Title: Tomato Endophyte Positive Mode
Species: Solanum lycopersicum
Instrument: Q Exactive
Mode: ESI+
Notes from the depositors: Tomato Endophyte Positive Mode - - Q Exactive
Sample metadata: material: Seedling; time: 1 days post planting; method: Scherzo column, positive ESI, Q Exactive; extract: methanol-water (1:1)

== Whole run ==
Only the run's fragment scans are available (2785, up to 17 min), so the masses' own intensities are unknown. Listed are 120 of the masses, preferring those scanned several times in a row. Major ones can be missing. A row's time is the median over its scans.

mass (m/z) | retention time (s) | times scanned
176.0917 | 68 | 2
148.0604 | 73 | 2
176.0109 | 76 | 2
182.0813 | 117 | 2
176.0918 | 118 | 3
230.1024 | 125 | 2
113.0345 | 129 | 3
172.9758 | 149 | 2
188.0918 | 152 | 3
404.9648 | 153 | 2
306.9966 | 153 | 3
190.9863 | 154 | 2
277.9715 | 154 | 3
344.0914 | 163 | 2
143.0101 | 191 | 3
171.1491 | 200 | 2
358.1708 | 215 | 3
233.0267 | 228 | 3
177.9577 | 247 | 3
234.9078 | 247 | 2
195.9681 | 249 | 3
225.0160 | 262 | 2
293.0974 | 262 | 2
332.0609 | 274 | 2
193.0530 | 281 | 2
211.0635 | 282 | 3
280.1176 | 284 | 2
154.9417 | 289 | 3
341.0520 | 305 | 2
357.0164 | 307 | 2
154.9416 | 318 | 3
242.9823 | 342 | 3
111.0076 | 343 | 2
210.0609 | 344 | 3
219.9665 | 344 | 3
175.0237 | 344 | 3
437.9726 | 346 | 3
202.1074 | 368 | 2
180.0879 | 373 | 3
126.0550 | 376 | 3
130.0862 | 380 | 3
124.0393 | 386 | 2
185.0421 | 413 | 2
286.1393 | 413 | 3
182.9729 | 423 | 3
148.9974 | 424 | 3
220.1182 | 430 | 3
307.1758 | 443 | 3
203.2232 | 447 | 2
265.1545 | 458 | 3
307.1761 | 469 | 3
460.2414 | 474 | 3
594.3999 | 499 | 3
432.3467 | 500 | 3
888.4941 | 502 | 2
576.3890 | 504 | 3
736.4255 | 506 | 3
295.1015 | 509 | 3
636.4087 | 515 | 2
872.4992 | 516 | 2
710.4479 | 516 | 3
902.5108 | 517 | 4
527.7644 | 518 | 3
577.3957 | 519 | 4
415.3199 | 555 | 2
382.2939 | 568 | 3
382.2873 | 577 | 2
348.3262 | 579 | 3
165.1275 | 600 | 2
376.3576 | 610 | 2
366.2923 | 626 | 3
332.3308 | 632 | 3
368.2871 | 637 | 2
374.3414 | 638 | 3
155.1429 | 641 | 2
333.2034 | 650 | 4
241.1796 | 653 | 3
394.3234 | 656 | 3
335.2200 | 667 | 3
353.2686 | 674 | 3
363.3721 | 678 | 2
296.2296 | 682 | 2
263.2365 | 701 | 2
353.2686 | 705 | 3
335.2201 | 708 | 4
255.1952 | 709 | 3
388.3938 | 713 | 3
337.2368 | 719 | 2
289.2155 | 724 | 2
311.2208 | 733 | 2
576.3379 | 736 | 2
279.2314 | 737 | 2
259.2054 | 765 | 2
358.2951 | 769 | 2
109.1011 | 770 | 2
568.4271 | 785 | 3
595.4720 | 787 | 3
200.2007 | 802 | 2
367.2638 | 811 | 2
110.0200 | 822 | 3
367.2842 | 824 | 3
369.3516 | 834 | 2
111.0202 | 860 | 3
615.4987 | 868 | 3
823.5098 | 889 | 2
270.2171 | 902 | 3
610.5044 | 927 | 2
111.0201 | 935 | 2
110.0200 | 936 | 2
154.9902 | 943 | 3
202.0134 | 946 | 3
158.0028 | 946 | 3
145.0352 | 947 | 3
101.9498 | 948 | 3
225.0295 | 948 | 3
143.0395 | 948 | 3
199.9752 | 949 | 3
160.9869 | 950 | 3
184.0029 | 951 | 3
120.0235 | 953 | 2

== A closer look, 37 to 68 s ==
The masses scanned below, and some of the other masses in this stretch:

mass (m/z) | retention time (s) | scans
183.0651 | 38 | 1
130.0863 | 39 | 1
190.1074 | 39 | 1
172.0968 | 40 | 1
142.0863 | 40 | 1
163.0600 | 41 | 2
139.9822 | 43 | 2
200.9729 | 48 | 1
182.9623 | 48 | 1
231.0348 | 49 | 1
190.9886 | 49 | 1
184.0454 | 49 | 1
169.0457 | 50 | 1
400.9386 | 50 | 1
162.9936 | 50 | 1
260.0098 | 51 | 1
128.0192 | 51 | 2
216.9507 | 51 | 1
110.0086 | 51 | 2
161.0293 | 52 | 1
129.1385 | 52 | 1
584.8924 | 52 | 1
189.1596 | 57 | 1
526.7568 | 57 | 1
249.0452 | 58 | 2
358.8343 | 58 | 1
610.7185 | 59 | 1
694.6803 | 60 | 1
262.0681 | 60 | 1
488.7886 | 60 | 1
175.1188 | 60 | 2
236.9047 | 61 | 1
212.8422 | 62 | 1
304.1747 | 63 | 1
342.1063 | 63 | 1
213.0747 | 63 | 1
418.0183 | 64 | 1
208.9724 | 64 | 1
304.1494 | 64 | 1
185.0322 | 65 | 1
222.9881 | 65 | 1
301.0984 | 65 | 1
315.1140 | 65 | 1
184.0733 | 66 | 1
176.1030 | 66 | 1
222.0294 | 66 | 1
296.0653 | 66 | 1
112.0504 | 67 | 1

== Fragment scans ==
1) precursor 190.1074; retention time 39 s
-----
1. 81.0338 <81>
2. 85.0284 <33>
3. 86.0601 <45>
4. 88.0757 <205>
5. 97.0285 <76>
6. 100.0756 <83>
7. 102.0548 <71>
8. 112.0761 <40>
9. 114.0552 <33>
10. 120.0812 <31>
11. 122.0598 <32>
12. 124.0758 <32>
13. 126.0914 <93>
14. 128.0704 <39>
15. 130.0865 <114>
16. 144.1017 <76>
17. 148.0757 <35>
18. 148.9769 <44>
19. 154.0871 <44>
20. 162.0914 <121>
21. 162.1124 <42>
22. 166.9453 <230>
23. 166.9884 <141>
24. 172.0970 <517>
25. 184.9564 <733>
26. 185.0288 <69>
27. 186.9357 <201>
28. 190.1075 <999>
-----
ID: Composition C8H16NO4+; not identified further.

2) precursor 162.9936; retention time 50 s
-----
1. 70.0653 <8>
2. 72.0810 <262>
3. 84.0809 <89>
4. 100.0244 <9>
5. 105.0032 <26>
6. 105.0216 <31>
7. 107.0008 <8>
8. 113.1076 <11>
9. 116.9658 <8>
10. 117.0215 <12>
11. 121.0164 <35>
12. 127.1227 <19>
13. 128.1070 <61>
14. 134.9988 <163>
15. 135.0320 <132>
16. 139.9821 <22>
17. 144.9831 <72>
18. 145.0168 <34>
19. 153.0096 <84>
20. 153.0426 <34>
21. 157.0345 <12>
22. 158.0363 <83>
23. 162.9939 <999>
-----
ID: Likely calcium adduct ion: CaC6H5NO2+. This scan alone may not settle the call. Confidence 0.70.

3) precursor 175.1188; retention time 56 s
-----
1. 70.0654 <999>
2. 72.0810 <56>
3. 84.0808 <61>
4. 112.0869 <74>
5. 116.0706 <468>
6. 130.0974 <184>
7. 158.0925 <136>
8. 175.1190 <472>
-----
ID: [M+H]+ of C6H14N4O2, probably Arginine, NC(N)=NCCCC(N)C(=O)O. Confidence 0.84. Class: Carboxylic acids and derivatives.
Ranked candidates for C6H14N4O2 [M+H]+: Arginine, NC(N)=NCCCC(N)C(=O)O (0.84) | none of these (0.16)

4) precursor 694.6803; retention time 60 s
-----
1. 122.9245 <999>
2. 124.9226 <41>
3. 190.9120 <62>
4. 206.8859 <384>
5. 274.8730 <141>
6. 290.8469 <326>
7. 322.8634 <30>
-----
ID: Reads as inorganic or metal-containing ion. Confidence 0.80.

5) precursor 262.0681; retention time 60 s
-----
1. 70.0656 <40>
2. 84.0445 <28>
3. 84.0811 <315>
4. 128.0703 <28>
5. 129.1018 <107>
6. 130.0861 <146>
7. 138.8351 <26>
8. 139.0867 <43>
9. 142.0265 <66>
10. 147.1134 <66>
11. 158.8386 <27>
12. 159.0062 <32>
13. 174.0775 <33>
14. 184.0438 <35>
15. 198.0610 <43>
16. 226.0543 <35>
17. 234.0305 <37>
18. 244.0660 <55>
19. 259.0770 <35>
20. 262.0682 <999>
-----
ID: Candidate ion formulas, none certain: C9H16N3O2S2+, score 0.21. Small ions: 84.0811 C5H10N+, 84.0445 C4H6NO+, 70.0656 C4H8N+.

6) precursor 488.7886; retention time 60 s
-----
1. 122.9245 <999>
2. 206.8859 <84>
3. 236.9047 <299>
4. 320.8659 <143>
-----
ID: Reads as inorganic or metal-containing ion. Confidence 0.80.

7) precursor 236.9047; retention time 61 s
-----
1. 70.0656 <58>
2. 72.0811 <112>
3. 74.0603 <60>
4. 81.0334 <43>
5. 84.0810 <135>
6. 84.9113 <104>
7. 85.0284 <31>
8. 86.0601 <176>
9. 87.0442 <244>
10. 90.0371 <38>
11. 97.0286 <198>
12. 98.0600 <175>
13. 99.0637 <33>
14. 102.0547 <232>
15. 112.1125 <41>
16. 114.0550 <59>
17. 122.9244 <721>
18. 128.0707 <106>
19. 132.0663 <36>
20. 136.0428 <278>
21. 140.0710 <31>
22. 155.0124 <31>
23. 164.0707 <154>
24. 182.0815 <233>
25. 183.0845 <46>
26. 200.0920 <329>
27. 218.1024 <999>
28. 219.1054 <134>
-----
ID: Reads as inorganic or metal-containing ion. This scan alone may not settle the call. Confidence 0.78.

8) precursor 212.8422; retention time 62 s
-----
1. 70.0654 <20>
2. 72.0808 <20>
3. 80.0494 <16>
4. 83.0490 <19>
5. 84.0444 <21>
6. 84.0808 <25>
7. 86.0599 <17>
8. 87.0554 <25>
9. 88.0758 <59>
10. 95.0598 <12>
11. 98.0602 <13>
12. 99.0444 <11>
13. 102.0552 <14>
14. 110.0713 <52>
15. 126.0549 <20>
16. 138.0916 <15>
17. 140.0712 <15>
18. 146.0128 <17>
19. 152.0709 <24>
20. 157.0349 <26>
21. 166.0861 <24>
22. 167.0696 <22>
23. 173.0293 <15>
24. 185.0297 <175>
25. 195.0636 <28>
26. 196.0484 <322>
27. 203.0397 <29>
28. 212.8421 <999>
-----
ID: Not annotated.

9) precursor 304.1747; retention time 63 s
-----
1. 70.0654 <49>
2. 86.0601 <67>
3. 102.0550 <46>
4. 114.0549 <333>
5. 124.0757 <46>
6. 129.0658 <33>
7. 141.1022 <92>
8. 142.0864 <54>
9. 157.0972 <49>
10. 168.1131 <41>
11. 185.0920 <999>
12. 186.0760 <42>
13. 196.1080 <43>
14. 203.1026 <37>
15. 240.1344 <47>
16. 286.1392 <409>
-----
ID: Ion formula probably C14H26NO6+. The call may need more than this one scan. Much of the strong signal is not assigned to this ion.

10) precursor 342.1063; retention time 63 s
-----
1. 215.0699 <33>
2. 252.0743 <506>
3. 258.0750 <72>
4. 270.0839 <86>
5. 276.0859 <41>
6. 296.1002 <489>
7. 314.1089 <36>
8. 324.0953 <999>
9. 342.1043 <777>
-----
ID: Tentatively Nicotianamine, NC(CCNC(CCN1CCC1C(=O)O)C(=O)O)C(=O)O (C12H21N3O6, [M+K]+). Confidence 0.65. Class: Carboxylic acids and derivatives. Another ion of the same compound would help confirm this.

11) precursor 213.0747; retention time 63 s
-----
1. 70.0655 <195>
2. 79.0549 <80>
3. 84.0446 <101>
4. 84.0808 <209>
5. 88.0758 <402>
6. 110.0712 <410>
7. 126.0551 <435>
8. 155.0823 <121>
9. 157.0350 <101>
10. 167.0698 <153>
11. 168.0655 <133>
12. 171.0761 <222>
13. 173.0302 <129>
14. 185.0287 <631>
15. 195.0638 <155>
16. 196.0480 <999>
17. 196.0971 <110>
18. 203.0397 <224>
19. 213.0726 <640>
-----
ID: Elutes with scan 3, and together they fit one molecule, C6H14N4O2, as [M+H]+ there and [M+K]+ here. Going by this scan only: Ion formula probably C9H10N4NaO+. This scan alone may not settle the call.

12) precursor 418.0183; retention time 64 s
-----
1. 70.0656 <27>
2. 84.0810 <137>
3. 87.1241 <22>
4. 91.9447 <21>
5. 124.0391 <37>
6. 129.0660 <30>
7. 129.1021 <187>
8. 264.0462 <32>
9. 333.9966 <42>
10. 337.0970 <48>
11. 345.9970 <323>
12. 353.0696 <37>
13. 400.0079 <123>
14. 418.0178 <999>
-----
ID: Candidate ion formulas, none certain: C18H14BrFN3O3+, score 0.39. Losses from the precursor: H2O to 400.0079. Small ions: 129.0660 C5H9N2O2+, 84.0810 C5H10N+, 70.0656 C4H8N+.

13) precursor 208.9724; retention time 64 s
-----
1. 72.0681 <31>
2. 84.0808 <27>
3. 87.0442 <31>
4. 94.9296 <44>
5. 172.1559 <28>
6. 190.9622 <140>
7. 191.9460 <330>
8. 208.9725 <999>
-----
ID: Reads as inorganic or metal-containing ion. Confidence 0.80.

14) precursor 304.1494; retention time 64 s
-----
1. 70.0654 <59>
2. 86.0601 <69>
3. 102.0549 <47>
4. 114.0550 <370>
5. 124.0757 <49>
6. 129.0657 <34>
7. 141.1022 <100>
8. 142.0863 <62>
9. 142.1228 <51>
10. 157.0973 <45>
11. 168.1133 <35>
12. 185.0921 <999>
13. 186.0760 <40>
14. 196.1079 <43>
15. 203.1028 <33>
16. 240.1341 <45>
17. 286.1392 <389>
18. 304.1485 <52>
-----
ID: Elutes with scan 10, and the two masses fit one molecule, C12H21N3O6, as [M+K]+ there and [M+H]+ here. [M+H]+ of C12H21N3O6, probably Nicotianamine, NC(CCNC(CCN1CCC1C(=O)O)C(=O)O)C(=O)O. Confidence 0.75. Class: Carboxylic acids and derivatives.
Ranked candidates for C12H21N3O6 [M+H]+: Nicotianamine, NC(CCNC(CCN1CCC1C(=O)O)C(=O)O)C(=O)O (0.75) | none of these (0.25)

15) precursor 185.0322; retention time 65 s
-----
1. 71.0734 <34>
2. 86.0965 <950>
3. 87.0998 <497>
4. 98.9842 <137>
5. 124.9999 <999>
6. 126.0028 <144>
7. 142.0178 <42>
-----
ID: Ion formula probably C5H10KN2O3+. Another ion of the same compound would help confirm this.

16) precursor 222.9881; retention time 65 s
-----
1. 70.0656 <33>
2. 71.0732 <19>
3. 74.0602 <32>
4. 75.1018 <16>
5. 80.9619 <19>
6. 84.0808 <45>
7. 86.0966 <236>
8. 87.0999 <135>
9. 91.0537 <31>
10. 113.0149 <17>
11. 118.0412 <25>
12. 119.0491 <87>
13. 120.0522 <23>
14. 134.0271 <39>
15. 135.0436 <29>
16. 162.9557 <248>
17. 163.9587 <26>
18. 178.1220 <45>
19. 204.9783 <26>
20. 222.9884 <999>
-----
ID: Losses from the precursor: H2O to 204.9783.

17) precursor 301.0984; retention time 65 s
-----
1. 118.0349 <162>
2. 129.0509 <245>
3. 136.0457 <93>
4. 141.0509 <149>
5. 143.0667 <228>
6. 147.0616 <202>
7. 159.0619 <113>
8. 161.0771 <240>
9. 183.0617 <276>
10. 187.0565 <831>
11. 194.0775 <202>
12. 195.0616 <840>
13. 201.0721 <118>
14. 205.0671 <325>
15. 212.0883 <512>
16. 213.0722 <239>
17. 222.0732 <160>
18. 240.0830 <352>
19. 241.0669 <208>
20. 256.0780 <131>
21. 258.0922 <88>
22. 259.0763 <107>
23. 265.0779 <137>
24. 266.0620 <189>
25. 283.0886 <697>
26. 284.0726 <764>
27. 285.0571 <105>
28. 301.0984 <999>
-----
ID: Losses from the precursor: NH3 to 284.0726, H2O to 283.0886, H2O + NH3 to 266.0620, 2 H2O to 265.0779.

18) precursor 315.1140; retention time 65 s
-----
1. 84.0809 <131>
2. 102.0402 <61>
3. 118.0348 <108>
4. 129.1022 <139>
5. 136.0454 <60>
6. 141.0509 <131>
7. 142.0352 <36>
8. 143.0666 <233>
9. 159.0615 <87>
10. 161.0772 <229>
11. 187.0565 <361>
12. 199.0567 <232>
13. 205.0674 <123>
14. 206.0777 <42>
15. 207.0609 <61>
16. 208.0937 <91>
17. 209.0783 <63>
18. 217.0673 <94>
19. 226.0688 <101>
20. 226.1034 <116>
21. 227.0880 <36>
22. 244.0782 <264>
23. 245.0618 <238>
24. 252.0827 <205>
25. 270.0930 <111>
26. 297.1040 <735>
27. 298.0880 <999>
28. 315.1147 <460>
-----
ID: The ion is best explained as C14H17F2N2O4+.

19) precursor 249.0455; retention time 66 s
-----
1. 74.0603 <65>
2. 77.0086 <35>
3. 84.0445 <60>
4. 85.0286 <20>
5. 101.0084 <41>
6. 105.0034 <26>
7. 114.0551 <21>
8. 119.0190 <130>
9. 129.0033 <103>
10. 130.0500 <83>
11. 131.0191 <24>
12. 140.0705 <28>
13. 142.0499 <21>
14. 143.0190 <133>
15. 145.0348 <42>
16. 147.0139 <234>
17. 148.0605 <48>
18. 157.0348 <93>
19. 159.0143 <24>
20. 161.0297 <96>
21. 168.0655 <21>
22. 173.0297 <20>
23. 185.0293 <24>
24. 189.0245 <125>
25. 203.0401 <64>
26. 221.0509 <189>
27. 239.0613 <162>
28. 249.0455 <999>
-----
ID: Losses from the precursor: CO to 221.0509, CH2O2 to 203.0401, C2H4O2 to 189.0245, CH2O2 + H2O to 185.0293.

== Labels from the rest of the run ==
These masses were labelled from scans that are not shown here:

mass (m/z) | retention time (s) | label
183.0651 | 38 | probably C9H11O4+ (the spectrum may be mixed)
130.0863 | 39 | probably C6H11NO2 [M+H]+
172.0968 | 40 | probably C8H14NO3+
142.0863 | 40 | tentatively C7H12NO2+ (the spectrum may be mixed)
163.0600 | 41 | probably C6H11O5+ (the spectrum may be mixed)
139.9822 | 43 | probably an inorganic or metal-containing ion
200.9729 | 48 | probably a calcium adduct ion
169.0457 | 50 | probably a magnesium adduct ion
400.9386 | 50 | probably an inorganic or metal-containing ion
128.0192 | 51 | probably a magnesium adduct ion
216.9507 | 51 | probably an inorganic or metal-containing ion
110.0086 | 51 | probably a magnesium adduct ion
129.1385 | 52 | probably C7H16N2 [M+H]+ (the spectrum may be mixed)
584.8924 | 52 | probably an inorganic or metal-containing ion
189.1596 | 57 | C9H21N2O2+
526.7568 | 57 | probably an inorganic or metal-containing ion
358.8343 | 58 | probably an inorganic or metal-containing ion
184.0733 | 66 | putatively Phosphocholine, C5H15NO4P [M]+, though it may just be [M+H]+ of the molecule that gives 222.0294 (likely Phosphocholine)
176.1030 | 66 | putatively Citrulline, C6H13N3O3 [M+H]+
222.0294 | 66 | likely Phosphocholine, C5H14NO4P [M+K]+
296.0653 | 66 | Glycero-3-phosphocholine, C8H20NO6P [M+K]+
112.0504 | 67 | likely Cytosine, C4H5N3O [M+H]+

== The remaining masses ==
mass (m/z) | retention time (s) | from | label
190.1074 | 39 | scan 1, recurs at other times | probably C8H16NO4+ (perhaps background, or a peak's tail)
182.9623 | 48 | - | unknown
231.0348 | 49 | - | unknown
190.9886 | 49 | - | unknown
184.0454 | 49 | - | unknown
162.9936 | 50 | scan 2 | probably a calcium adduct ion
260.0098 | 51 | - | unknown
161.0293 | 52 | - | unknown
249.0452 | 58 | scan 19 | unknown
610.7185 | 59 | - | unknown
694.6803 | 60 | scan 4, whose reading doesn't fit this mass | unknown
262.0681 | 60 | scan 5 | unknown
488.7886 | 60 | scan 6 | probably an inorganic or metal-containing ion
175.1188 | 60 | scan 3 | likely Arginine, C6H14N4O2 [M+H]+
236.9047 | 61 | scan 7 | probably an inorganic or metal-containing ion
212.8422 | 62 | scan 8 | unknown
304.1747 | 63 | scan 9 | tentatively C14H26NO6+ (the spectrum may be mixed)
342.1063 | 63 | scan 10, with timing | probably [M+K]+ of the molecule that gives 304.1494 (likely Nicotianamine)
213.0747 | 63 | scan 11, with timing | tentatively C9H10N4NaO+, though it may just be [M+K]+ of the molecule that gives 175.1188 (likely Arginine)
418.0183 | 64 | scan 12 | unknown
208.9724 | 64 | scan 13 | probably an inorganic or metal-containing ion
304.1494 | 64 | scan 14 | likely Nicotianamine, C12H21N3O6 [M+H]+
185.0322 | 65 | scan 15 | tentatively C5H10KN2O3+
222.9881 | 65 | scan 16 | unknown
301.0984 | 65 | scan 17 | unknown
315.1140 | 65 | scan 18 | C14H17F2N2O4+

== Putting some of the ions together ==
- At 64 s, 2 masses probably come from one molecule, likely Nicotianamine (C12H21N3O6): 304.1494 [M+H]+ and 342.1063 [M+K]+.